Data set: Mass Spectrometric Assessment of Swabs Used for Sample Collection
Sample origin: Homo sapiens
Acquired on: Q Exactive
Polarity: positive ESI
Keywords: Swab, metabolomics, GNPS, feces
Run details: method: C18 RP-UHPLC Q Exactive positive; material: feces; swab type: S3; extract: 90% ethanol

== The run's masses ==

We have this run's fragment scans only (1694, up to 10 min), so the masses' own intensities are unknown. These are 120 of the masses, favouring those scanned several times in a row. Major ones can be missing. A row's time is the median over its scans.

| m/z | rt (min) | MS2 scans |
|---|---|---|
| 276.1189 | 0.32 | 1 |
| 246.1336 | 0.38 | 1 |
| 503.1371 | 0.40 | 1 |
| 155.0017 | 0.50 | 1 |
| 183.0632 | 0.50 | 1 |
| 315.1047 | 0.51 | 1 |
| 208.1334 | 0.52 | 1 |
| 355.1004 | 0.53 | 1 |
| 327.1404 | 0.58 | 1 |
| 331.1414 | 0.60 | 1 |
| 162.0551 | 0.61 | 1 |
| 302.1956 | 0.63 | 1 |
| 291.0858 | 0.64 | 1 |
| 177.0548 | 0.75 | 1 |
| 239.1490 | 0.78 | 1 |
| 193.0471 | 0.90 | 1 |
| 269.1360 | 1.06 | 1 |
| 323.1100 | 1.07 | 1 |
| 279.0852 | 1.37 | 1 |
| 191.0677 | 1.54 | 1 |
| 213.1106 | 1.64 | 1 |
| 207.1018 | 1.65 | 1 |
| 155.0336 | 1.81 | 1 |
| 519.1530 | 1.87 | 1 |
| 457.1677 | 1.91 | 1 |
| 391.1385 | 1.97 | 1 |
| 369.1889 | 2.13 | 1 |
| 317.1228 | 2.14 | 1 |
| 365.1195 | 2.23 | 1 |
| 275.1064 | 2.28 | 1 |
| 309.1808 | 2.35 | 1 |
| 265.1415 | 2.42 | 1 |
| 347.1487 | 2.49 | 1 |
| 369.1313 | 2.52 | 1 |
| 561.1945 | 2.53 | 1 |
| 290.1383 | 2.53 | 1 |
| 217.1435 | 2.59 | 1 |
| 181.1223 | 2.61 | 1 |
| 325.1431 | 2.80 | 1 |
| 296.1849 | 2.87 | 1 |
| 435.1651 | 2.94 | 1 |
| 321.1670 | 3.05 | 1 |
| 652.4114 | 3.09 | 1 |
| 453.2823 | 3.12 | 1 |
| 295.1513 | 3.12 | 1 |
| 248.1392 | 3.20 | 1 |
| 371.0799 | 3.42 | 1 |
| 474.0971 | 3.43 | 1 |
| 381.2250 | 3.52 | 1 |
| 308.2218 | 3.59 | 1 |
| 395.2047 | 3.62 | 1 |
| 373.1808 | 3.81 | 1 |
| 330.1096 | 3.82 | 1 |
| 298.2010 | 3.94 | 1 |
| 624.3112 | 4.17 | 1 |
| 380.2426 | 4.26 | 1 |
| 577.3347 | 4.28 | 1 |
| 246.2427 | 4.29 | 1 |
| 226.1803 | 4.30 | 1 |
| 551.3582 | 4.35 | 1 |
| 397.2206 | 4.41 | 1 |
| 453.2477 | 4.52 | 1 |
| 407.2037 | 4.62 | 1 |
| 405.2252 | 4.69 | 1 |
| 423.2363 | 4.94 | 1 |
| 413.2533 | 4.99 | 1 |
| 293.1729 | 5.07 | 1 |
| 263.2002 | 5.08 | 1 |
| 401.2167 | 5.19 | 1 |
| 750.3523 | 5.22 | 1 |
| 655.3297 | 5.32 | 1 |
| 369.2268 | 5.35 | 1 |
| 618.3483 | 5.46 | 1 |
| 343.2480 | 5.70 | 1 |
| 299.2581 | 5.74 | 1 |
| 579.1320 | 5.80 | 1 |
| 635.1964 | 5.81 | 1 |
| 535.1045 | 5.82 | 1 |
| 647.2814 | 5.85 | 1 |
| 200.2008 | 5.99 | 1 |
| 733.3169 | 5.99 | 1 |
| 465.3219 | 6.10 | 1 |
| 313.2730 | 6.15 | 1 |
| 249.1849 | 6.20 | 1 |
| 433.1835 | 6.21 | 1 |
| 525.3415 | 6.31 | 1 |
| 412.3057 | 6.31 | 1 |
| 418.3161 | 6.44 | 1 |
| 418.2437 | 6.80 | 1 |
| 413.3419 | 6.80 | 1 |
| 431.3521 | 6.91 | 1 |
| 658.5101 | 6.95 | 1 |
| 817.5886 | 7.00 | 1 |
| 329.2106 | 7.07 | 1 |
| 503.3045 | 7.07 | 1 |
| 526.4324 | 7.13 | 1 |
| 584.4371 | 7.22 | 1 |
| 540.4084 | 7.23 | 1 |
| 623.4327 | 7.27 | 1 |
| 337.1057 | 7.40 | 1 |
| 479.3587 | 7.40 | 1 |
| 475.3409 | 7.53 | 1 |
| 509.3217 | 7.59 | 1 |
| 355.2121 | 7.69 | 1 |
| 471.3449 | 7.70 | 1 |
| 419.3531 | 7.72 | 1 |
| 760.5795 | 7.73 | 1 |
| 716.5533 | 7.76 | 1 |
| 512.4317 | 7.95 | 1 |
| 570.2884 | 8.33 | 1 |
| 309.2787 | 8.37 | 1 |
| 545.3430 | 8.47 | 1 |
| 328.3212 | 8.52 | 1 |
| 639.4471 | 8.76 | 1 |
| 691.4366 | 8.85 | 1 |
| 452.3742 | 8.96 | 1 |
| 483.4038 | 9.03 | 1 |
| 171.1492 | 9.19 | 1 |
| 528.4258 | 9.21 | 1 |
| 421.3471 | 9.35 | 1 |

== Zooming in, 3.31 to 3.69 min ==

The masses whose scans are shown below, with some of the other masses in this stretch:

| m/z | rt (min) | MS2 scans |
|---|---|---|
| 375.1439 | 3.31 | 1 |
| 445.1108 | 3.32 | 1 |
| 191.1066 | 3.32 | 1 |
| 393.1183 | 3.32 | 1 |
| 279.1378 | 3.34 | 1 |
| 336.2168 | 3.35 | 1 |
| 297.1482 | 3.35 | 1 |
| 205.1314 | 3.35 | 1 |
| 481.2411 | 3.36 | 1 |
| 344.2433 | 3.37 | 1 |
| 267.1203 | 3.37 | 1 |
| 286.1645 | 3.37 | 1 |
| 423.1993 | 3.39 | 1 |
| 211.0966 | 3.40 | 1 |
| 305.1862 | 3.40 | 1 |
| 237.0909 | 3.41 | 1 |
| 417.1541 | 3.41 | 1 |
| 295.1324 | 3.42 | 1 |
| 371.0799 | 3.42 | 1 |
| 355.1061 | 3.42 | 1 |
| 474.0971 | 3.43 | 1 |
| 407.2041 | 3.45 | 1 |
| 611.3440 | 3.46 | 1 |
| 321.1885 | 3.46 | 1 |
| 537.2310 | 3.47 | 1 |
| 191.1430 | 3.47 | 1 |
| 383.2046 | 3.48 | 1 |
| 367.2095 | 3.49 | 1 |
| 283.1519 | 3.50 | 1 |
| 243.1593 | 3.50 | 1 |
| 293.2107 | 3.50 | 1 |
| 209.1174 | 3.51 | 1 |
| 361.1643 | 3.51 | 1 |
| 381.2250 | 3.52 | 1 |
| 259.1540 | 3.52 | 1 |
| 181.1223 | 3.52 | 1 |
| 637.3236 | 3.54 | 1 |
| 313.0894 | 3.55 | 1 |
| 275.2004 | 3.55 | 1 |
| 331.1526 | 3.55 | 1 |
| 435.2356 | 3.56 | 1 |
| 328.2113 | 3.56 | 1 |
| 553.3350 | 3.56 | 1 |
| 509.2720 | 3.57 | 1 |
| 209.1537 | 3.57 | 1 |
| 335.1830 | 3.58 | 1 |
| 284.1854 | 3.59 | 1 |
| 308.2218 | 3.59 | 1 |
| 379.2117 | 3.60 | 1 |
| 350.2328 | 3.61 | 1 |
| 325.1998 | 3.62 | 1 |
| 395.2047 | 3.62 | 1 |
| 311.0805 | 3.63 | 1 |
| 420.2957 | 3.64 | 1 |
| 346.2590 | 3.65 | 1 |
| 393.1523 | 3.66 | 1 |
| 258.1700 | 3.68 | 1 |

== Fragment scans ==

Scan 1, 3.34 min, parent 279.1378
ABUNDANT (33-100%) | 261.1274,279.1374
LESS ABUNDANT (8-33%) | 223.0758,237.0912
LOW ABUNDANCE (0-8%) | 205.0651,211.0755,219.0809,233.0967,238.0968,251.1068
Composition C19H19O2+; not identified further. Confidence 1.00.
Peak assignments:
205.0651: C15H9O+ loss of C4H10O
211.0755: C14H11O2+ loss of C5H8
219.0809: C16H11O+ loss of C3H8O
223.0758: C15H11O2+ loss of C4H8
233.0967: C17H13O+ loss of C2H6O
237.0912: C16H13O2+ loss of C3H6
251.1068: C17H15O2+ loss of C2H4
261.1274: C19H17O+ loss of H2O
279.1374: C19H19O2+ precursor

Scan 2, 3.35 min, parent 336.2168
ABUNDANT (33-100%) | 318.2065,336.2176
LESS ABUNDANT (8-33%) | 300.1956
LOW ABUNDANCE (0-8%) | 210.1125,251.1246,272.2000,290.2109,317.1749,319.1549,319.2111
Likely formula C19H29NO4 ([M+H]+, ion C19H30NO4+). Confidence 0.87.
Structure candidates for C19H29NO4 [M+H]+, most likely first:
Cinnabaramide A, CCCCCCC1C(=O)NC2(C(O)C3C=CCCC3)C(=O)OC12C (0.28)
none of these (0.72)
Peak assignments:
272.2000: C18H26NO+ loss of CH2O2 + H2O
290.2109: C18H28NO2+ loss of CH2O2
300.1956: C19H26NO2+ loss of 2 H2O
318.2065: C19H28NO3+ loss of H2O
336.2176: C19H30NO4+ precursor

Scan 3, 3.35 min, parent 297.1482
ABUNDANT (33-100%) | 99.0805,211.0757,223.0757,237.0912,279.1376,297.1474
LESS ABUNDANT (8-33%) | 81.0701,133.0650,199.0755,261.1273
Composition C19H21O3+; not identified further. Confidence 1.00.
Peak assignments:
81.0701: C6H9+
99.0805: C6H11O+
133.0650: C9H9O+
199.0755: C13H11O2+ loss of C6H10O
211.0757: C14H11O2+ loss of C5H10O
223.0757: C15H11O2+ loss of C4H10O
237.0912: C16H13O2+ loss of C3H8O
261.1273: C19H17O+ loss of 2 H2O
279.1376: C19H19O2+ loss of H2O
297.1474: C19H21O3+ precursor

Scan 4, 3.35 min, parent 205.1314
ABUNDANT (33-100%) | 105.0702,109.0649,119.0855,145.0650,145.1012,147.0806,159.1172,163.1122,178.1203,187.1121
Neutral losses: HCN to 178.1203. By mass alone: 109.0649 C7H9O+.

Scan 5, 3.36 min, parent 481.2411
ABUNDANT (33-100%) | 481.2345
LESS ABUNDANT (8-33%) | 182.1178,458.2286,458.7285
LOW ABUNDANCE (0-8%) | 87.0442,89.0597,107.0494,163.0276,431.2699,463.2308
Neutral losses: H2O to 463.2308. By mass alone: 107.0494 C7H7O+, 89.0597 C4H9O2+, 87.0442 C4H7O2+. Often a marker: 89.0597 (polyethylene glycol unit); isomers are possible.

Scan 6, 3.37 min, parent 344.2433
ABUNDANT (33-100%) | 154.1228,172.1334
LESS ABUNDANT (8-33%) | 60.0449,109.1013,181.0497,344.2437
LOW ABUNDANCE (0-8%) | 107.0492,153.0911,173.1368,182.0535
Best ion formula, uncertain: C18H34NO5+. This ion alone may not settle the call. Confidence 0.66.
Peak assignments:
60.0449: C2H6NO+
107.0492: C7H7O+
109.1013: C8H13+
153.0911: C9H13O2+
154.1228: C9H16NO+
172.1334: C9H18NO2+
181.0497: C9H9O4+
344.2437: C18H34NO5+ precursor

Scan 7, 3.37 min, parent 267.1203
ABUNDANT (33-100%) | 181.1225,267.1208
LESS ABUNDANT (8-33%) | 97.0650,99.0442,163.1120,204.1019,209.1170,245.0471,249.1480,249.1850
Likely formula C12H20O5 ([M+Na]+, ion C12H20NaO5+). A better scan would help confirm this. Confidence 0.72.
Peak assignments:
97.0650: C6H9O+
99.0442: C5H7O2+
163.1120: C11H15O+
181.1225: C11H17O2+ loss of CH3NaO3
209.1170: C12H17O3+
267.1208: C12H20NaO5+ precursor

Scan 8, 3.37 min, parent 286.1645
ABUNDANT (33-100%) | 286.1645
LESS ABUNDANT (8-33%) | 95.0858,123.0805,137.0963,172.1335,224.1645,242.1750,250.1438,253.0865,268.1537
Composition C14H24NO5+; not identified further. Confidence 0.99.
Peak assignments:
95.0858: C7H11+
123.0805: C8H11O+
137.0963: C9H13O+
172.1335: C9H18NO2+
224.1645: C13H22NO2+ loss of CH2O3
242.1750: C13H24NO3+ loss of CO2
250.1438: C14H20NO3+ loss of 2 H2O
268.1537: C14H22NO4+ loss of H2O
286.1645: C14H24NO5+ precursor

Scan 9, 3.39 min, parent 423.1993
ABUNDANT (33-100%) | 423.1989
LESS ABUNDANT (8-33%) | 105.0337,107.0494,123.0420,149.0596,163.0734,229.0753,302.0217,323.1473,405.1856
Best ion formula, uncertain: C20H32NaO8+. A better scan would help confirm this. Confidence 0.73.
Peak assignments:
105.0337: C7H5O+
107.0494: C7H7O+
123.0420: C5H8NaO2+
149.0596: C9H9O2+
163.0734: C8H12NaO2+
323.1473: C15H24NaO6+
423.1989: C20H32NaO8+ precursor

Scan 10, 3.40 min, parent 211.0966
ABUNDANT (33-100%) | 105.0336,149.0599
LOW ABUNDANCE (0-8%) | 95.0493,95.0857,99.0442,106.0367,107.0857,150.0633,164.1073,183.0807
Likely formula C11H14O4 ([M+H]+, ion C11H15O4+). Confidence 0.95. Likely class: Benzene and substituted derivatives.
Structure candidates for C11H14O4 [M+H]+, most likely first:
2-(2-Hydroxyethoxy)ethyl benzoate, O=C(OCCOCCO)c1ccccc1 (0.37)
none of these (0.63)
Peak assignments:
95.0493: C6H7O+
95.0857: C7H11+
99.0442: C5H7O2+
105.0336: C7H5O+
107.0857: C8H11+
149.0599: C9H9O2+ loss of C2H6O2

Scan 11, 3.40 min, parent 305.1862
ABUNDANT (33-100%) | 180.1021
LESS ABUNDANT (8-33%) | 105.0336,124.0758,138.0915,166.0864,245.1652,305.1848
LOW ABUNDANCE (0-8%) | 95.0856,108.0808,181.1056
Composition C17H25N2O3+; not identified further. Confidence 0.98.
Peak assignments:
95.0856: C7H11+
105.0336: C7H5O+
108.0808: C7H10N+
124.0758: C7H10NO+
138.0915: C8H12NO+
166.0864: C9H12NO2+
180.1021: C10H14NO2+
245.1652: C15H21N2O+ loss of C2H4O2
305.1848: C17H25N2O3+ precursor

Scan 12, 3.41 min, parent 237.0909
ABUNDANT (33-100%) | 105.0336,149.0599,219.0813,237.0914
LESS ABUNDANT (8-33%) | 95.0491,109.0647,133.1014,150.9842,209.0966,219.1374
Composition C16H13O2+; not identified further. Confidence 1.00.
Peak assignments:
95.0491: C6H7O+
105.0336: C7H5O+
149.0599: C9H9O2+ loss of C7H4
209.0966: C15H13O+ loss of CO
219.0813: C16H11O+ loss of H2O
237.0914: C16H13O2+ precursor

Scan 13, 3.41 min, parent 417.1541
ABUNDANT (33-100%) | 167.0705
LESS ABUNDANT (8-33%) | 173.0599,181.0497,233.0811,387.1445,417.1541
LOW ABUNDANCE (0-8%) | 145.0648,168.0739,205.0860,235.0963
Composition C22H25O8+; not identified further. Confidence 0.99. Likely class: Furanoid lignans.
Peak assignments:
145.0648: C10H9O+
167.0705: C9H11O3+
173.0599: C11H9O2+
181.0497: C9H9O4+
205.0860: C12H13O3+
233.0811: C13H13O4+
235.0963: C13H15O4+
387.1445: C21H23O7+ loss of CH2O
417.1541: C22H25O8+ precursor

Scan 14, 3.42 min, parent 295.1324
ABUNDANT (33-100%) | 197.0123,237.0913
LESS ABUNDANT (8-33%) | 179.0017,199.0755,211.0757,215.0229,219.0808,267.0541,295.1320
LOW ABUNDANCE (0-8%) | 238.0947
Likely formula C19H18O3 ([M+H]+, ion C19H19O3+). Confidence 0.71.
Structure candidates for C19H18O3 [M+H]+, most likely first:
O=C1C=CCCc2ccc(O)c(c2)-c2cc(ccc2O)CC1 (0.14)
O=C1C=CCCCc2ccc(O)c(c2)-c2cc(ccc2O)C1 (0.08)
O=C1C=CCc2ccc(O)c(c2)-c2cc(ccc2O)CCC1 (0.03)
none of these (0.75)
Peak assignments:
199.0755: C13H11O2+ loss of C6H8O
211.0757: C14H11O2+ loss of C5H8O
219.0808: C16H11O+ loss of C3H8O2
237.0913: C16H13O2+ loss of C3H6O
295.1320: C19H19O3+ precursor

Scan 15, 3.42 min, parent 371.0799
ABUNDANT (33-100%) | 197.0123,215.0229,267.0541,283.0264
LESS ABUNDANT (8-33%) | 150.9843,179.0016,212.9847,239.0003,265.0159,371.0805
Formula candidates: C16H19O8S+, score 0.37.

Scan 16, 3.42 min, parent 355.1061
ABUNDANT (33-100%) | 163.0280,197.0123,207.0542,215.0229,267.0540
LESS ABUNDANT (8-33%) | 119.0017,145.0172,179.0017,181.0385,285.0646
Reads as metal adduct ion. Confidence 0.88.

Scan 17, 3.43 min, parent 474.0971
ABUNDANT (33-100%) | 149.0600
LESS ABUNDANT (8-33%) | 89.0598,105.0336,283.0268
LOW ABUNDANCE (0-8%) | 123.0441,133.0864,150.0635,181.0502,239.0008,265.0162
By mass alone: 89.0598 C4H9O2+. Formula candidates: C21H20N3O8S+, score 0.08.

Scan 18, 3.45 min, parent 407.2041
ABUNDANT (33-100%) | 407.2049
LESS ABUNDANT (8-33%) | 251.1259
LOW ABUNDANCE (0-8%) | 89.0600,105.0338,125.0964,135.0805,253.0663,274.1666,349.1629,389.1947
Best ion formula, uncertain: C20H32NaO7+. Confidence 0.61.
Peak assignments:
89.0600: C4H9O2+
105.0338: C7H5O+
135.0805: C9H11O+
251.1259: C12H20NaO4+
349.1629: C17H26NaO6+ loss of C3H6O
389.1947: C20H30NaO6+ loss of H2O
407.2049: C20H32NaO7+ precursor

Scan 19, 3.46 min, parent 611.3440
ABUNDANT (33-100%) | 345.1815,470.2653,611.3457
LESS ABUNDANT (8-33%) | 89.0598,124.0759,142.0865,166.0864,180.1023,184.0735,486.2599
Likely formula C33H46N4O7 ([M+H]+, ion C33H47N4O7+). Confidence 0.86.
Structure candidates for C33H46N4O7 [M+H]+, most likely first:
CCC1C(C=C2NC(Cc3[nH]c(CC4NC(=O)C(C(C)O)=C4C)c(C)c3CCC(=O)O)=C(CCC(=O)O)C2C)NC(=O)C1C (0.09)
CCC1C(CC2=NC(Cc3[nH]c(CC4NC(=O)C(CCO)=C4C)c(C)c3CCC(=O)O)C(CCC(=O)O)=C2C)NC(=O)C1C (in silico) (0.07)
CCC1=C(C)C(Cc2[nH]c(Cc3[nH]c(CC4NC(=O)C(C)C4CCO)c(C)c3CCC(=O)O)c(CCC(=O)O)c2C)NC1=O (in silico) (0.04)
none of these (0.80)
Peak assignments:
124.0759: C7H10NO+
142.0865: C7H12NO2+
166.0864: C9H12NO2+
180.1023: C10H14NO2+
345.1815: C19H25N2O4+
470.2653: C26H36N3O5+
486.2599: C26H36N3O6+
611.3457: C33H47N4O7+ precursor

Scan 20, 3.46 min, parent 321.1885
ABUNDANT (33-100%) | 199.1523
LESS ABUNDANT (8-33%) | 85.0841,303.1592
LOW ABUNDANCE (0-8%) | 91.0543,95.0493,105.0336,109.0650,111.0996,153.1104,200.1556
By mass alone: 109.0650 C7H9O+, 91.0543 C7H7+.

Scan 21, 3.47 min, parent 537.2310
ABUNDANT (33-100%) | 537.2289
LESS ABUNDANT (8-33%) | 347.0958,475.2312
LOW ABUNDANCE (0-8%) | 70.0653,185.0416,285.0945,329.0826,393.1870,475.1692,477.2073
Likely formula C25H38O11 ([M+Na]+, ion C25H38NaO11+). Confidence 0.95.
Structure candidates for C25H38O11 [M+Na]+, most likely first:
CC1=CC(=O)CC(C)(C)C1C=CC(C)OC1OC(COC(=O)CC(C)(O)CC(=O)O)C(O)C(O)C1O (in silico) (0.15)
none of these (0.85)
Peak assignments:
185.0416: C6H10NaO5+
285.0945: C11H18NaO7+
347.0958: C12H20NaO10+
393.1870: C19H30NaO7+
475.2312: C24H36NaO8+ loss of CH2O3
537.2289: C25H38NaO11+ precursor

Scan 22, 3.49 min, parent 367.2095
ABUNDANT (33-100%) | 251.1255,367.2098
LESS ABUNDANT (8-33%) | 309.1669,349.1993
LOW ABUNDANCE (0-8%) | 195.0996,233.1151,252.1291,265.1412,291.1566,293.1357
Likely formula C18H32O6 ([M+Na]+, ion C18H32NaO6+). Confidence 0.88.
Peak assignments:
195.0996: C9H16NaO3+
233.1151: C12H18NaO3+
251.1255: C12H20NaO4+
265.1412: C13H22NaO4+
291.1566: C15H24NaO4+ loss of C3H8O2
293.1357: C14H22NaO5+ loss of C4H10O
309.1669: C15H26NaO5+ loss of C3H6O
349.1993: C18H30NaO5+ loss of H2O
367.2098: C18H32NaO6+ precursor

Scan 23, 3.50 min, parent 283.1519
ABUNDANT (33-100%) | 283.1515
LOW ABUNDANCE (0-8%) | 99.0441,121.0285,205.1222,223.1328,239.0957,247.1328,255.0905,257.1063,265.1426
Neutral losses: H2O to 265.1426. By mass alone: 99.0441 C5H7O2+. Formula candidates: C13H24NaO5+, score 0.30.

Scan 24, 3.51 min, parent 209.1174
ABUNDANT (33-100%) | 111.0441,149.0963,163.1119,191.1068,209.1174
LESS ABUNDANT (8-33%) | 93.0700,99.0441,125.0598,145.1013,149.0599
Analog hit: 5-(6-Methyl-6-hydroxyheptyl)furan-2(5H)-one | CC(C)(O)CCCCCC1C=CC(=O)O1 | [M+H-H2O]+ | delta +13.9793 | +O -H2. That gives C12H17O3+. The formula is firmer than the structure.
Peak assignments:
93.0700: C7H9+
99.0441: C5H7O2+
111.0441: C6H7O2+ loss of C6H10O
125.0598: C7H9O2+ loss of C5H8O
149.0599: C9H9O2+ loss of C3H8O
149.0963: C10H13O+ loss of C2H4O2
163.1119: C11H15O+ loss of CH2O2
191.1068: C12H15O2+ loss of H2O
209.1174: C12H17O3+ precursor

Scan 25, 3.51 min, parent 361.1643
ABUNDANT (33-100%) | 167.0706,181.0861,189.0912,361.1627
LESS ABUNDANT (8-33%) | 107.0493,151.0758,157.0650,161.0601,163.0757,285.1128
The ion at 181.0861 would be the monomer if this is a proton-bound dimer. Formula candidates: C20H25O6+, score 0.88. Assuming C20H25O6+: assigned product ions: 285.1128 C17H17O4+, 189.0912 C12H13O2+, 181.0861 C10H13O3+, 167.0706 C9H11O3+, 163.0757 C10H11O2+, 161.0601 C10H9O2+, 157.0650 C11H9O+, 151.0758 C9H11O2+, 107.0493 C7H7O+.

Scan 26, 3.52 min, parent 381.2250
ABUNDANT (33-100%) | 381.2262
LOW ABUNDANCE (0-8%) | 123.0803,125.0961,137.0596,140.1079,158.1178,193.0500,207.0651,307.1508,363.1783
By mass alone: 158.1178 C8H16NO2+, 140.1079 C8H14NO+.

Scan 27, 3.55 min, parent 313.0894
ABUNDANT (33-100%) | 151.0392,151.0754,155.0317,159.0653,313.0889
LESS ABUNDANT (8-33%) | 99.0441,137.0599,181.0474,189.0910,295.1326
Likely formula C12H18O8 ([M+Na]+, ion C12H18NaO8+). A better scan would help confirm this. Confidence 0.90.
Structure candidates for C12H18O8 [M+Na]+, most likely first:
COC(=O)CCC(=O)OCCOC(=O)CCC(=O)OC (0.15)
2-(2-acetyloxypropanoyloxy)ethyl 2-acetyloxypropanoate, CC(=O)OC(C)C(=O)OCCOC(=O)C(C)OC(C)=O (0.10)
2,3-diacetyloxypropyl 2-acetyloxypropanoate, CC(=O)OCC(COC(=O)C(C)OC(C)=O)OC(C)=O (0.09)
2-(3-acetyloxypropanoyloxy)ethyl 3-acetyloxypropanoate, CC(=O)OCCC(=O)OCCOC(=O)CCOC(C)=O (0.08)
none of these (0.58)
Peak assignments:
99.0441: C5H7O2+
137.0599: C8H9O2+
151.0392: C8H7O3+
151.0754: C9H11O2+
155.0317: C5H8NaO4+
159.0653: C7H11O4+
181.0474: C7H10NaO4+
313.0889: C12H18NaO8+ precursor

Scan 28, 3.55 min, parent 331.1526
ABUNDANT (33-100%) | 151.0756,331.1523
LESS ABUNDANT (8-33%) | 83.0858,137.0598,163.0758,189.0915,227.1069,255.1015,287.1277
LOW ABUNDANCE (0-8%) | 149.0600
Formula candidates: C19H23O5+, score 0.84. Assuming C19H23O5+: fragments: 287.1277 C17H19O4+, 255.1015 C16H15O3+, 227.1069 C15H15O2+, 189.0915 C12H13O2+, 163.0758 C10H11O2+, 151.0756 C9H11O2+, 149.0600 C9H9O2+, 137.0598 C8H9O2+, 83.0858 C6H11+.

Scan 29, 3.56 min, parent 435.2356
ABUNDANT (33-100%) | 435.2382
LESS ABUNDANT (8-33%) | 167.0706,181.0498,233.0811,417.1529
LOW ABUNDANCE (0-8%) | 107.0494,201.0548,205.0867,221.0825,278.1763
Best ion formula, uncertain: C22H36NaO7+. A better scan would help confirm this. Confidence 0.73.
Peak assignments:
107.0494: C7H7O+
167.0706: C9H11O3+
181.0498: C9H9O4+
201.0548: C12H9O3+
205.0867: C12H13O3+
233.0811: C13H13O4+
435.2382: C22H36NaO7+ precursor

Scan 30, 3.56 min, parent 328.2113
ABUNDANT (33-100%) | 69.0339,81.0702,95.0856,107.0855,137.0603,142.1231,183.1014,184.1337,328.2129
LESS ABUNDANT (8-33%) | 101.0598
Composition C17H30NO5+; not identified further. Confidence 0.99.
Peak assignments:
69.0339: C4H5O+
81.0702: C6H9+
95.0856: C7H11+
101.0598: C5H9O2+
107.0855: C8H11+
137.0603: C8H9O2+
142.1231: C8H16NO+
183.1014: C10H15O3+
184.1337: C10H18NO2+
328.2129: C17H30NO5+ precursor

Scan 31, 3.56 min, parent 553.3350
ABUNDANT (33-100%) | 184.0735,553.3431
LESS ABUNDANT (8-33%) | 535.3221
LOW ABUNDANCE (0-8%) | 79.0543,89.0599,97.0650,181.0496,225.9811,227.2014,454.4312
By mass alone: 97.0650 C6H9O+, 89.0599 C4H9O2+, 79.0543 C6H7+.

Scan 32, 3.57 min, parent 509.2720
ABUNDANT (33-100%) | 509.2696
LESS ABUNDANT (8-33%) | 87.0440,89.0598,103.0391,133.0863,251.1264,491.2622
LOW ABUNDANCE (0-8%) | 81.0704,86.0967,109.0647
Neutral losses: H2O to 491.2622. By mass alone: 133.0863 C6H13O3+, 103.0391 C4H7O3+, 89.0598 C4H9O2+, 87.0440 C4H7O2+, 86.0967 C5H12N+, 81.0704 C6H9+. Often a marker: 133.0863 (polyethylene glycol unit), 89.0598 (polyethylene glycol unit), 86.0967 (leucine or isoleucine immonium); isomers are possible.

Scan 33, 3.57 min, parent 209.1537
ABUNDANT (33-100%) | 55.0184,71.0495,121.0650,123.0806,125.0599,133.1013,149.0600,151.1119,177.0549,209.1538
Likely formula C13H20O2 ([M+H]+, ion C13H21O2+). Confidence 0.91.
Peak assignments:
55.0184: C3H3O+
71.0495: C4H7O+
121.0650: C8H9O+ loss of C5H12O
123.0806: C8H11O+ loss of C5H10O
125.0599: C7H9O2+ loss of C6H12
133.1013: C10H13+ loss of C3H8O2
151.1119: C10H15O+ loss of C3H6O
209.1538: C13H21O2+ precursor

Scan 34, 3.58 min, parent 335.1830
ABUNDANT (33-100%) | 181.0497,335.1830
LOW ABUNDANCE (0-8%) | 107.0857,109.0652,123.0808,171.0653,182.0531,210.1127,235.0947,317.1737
Best ion formula, uncertain: C17H28NaO5+. A better scan would help confirm this. Confidence 0.73.
Peak assignments:
181.0497: C9H9O4+
335.1830: C17H28NaO5+ precursor

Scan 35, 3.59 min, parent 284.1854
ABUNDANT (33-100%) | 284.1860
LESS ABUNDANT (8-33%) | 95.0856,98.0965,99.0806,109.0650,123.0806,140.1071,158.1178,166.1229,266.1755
Composition C15H26NO4+; not identified further. Confidence 1.00.
Peak assignments:
95.0856: C7H11+
98.0965: C6H12N+
99.0806: C6H11O+
109.0650: C7H9O+
123.0806: C8H11O+
140.1071: C8H14NO+
158.1178: C8H16NO2+
166.1229: C10H16NO+
266.1755: C15H24NO3+ loss of H2O
284.1860: C15H26NO4+ precursor

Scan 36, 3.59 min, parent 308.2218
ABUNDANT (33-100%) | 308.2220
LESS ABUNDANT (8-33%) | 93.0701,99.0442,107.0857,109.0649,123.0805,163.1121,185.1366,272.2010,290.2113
Composition C18H30NO3+; not identified further. Confidence 0.99.
Peak assignments:
93.0701: C7H9+
99.0442: C5H7O2+
107.0857: C8H11+
109.0649: C7H9O+
123.0805: C8H11O+
163.1121: C11H15O+
272.2010: C18H26NO+ loss of 2 H2O
290.2113: C18H28NO2+ loss of H2O
308.2220: C18H30NO3+ precursor

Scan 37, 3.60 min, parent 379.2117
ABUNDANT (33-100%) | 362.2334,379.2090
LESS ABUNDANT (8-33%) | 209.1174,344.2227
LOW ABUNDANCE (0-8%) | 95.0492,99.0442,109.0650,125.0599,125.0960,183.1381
By mass alone: 125.0599 C7H9O2+, 109.0650 C7H9O+, 99.0442 C5H7O2+, 95.0492 C6H7O+.

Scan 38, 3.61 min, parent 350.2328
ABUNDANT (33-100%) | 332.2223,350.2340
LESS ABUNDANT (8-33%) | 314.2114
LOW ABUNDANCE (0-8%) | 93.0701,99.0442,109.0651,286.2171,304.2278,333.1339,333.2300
Composition C20H32NO4+; not identified further. Confidence 1.00.
Peak assignments:
93.0701: C7H9+
99.0442: C5H7O2+
286.2171: C19H28NO+ loss of CH2O2 + H2O
304.2278: C19H30NO2+ loss of CH2O2
314.2114: C20H28NO2+ loss of 2 H2O
332.2223: C20H30NO3+ loss of H2O
350.2340: C20H32NO4+ precursor

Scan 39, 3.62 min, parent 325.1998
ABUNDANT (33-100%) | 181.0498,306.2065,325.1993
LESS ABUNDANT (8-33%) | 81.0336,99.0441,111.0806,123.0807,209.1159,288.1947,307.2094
By mass alone: 123.0807 C8H11O+, 111.0806 C7H11O+, 99.0441 C5H7O2+, 81.0336 C5H5O+.

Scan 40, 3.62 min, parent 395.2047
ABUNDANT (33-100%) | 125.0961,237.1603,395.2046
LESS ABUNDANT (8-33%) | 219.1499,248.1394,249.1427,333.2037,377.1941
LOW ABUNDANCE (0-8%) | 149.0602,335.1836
Neutral losses: H2O to 377.1941, C2H4O2 to 335.1836.

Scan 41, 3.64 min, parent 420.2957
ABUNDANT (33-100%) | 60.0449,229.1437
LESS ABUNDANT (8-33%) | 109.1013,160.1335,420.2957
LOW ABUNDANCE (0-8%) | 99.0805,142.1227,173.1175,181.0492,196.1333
Best formula C21H41NO7 as [M+H]+; not identified further.
Peak assignments:
60.0449: C2H6NO+
109.1013: C8H13+
142.1227: C8H16NO+
160.1335: C8H18NO2+
173.1175: C9H17O3+
181.0492: C9H9O4+
229.1437: C12H21O4+
420.2957: C21H42NO7+ precursor

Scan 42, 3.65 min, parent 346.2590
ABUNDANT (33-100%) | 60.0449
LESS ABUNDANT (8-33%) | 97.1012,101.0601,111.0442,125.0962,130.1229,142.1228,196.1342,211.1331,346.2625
Best ion formula, uncertain: C18H36NO5+. A better scan would help confirm this. Confidence 0.79.
Peak assignments:
97.1012: C7H13+
101.0601: C5H9O2+
111.0442: C6H7O2+
346.2625: C18H36NO5+ precursor

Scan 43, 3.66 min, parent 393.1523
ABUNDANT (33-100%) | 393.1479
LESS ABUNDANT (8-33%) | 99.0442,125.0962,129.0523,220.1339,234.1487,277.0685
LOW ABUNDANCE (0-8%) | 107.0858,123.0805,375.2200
By mass alone: 123.0805 C8H11O+, 107.0858 C8H11+, 99.0442 C5H7O2+.

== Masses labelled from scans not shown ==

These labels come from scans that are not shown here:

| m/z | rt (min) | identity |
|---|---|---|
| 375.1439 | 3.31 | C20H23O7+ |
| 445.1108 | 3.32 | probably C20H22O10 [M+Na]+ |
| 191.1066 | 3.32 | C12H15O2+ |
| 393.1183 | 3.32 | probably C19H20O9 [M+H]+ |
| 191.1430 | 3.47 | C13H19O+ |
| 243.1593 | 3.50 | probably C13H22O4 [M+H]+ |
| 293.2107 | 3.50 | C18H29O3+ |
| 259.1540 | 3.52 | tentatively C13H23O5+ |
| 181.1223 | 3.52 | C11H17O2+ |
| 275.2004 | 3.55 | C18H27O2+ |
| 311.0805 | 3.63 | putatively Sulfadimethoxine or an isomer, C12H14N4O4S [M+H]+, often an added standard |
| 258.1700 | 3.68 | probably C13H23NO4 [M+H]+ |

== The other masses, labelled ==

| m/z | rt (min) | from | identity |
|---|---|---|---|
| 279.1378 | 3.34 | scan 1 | C19H19O2+ |
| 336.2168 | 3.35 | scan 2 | probably C19H29NO4 [M+H]+ |
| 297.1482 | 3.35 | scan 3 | C19H21O3+ |
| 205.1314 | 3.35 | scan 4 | unassigned |
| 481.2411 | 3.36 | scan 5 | unassigned |
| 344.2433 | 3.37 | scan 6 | tentatively C18H34NO5+ |
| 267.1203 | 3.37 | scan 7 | probably C12H20O5 [M+Na]+ |
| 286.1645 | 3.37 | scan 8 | C14H24NO5+ |
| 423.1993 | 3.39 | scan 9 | tentatively C20H32NaO8+ |
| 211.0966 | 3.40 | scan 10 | probably C11H14O4 [M+H]+ |
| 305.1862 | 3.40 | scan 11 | C17H25N2O3+ |
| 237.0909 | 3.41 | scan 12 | C16H13O2+ |
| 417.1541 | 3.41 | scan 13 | C22H25O8+ |
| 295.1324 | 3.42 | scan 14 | probably C19H18O3 [M+H]+ |
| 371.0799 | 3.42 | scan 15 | unassigned |
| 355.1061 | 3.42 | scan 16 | probably a metal adduct ion |
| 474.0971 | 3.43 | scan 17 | unassigned |
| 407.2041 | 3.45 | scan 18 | tentatively C20H32NaO7+ |
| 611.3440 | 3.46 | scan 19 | probably C33H46N4O7 [M+H]+ |
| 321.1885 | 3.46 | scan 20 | unassigned |
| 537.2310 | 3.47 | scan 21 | probably C25H38O11 [M+Na]+ |
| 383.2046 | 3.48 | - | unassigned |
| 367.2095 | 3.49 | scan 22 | probably C18H32O6 [M+Na]+ |
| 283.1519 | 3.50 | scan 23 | unassigned |
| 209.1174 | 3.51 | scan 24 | C12H17O3+ |
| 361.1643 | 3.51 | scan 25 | unassigned |
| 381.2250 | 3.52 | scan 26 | unassigned |
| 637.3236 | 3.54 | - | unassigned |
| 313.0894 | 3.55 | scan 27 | probably C12H18O8 [M+Na]+ |
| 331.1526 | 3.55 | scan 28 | unassigned |
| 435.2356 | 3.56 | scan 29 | tentatively C22H36NaO7+ |
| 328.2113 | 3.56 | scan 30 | C17H30NO5+ |
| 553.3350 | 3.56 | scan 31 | unassigned |
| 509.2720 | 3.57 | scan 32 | unassigned |
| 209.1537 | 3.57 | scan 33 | probably C13H20O2 [M+H]+ |
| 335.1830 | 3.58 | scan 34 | tentatively C17H28NaO5+ |
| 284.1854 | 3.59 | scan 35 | C15H26NO4+ |
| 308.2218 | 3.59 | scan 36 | C18H30NO3+ |
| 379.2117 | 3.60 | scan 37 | unassigned |
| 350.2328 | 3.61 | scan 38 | C20H32NO4+ |
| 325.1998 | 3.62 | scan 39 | unassigned |
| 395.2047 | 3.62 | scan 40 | unassigned |
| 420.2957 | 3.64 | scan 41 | probably C21H41NO7 [M+H]+ |
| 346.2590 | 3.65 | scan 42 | tentatively C18H36NO5+ |
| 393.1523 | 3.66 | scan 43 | unassigned |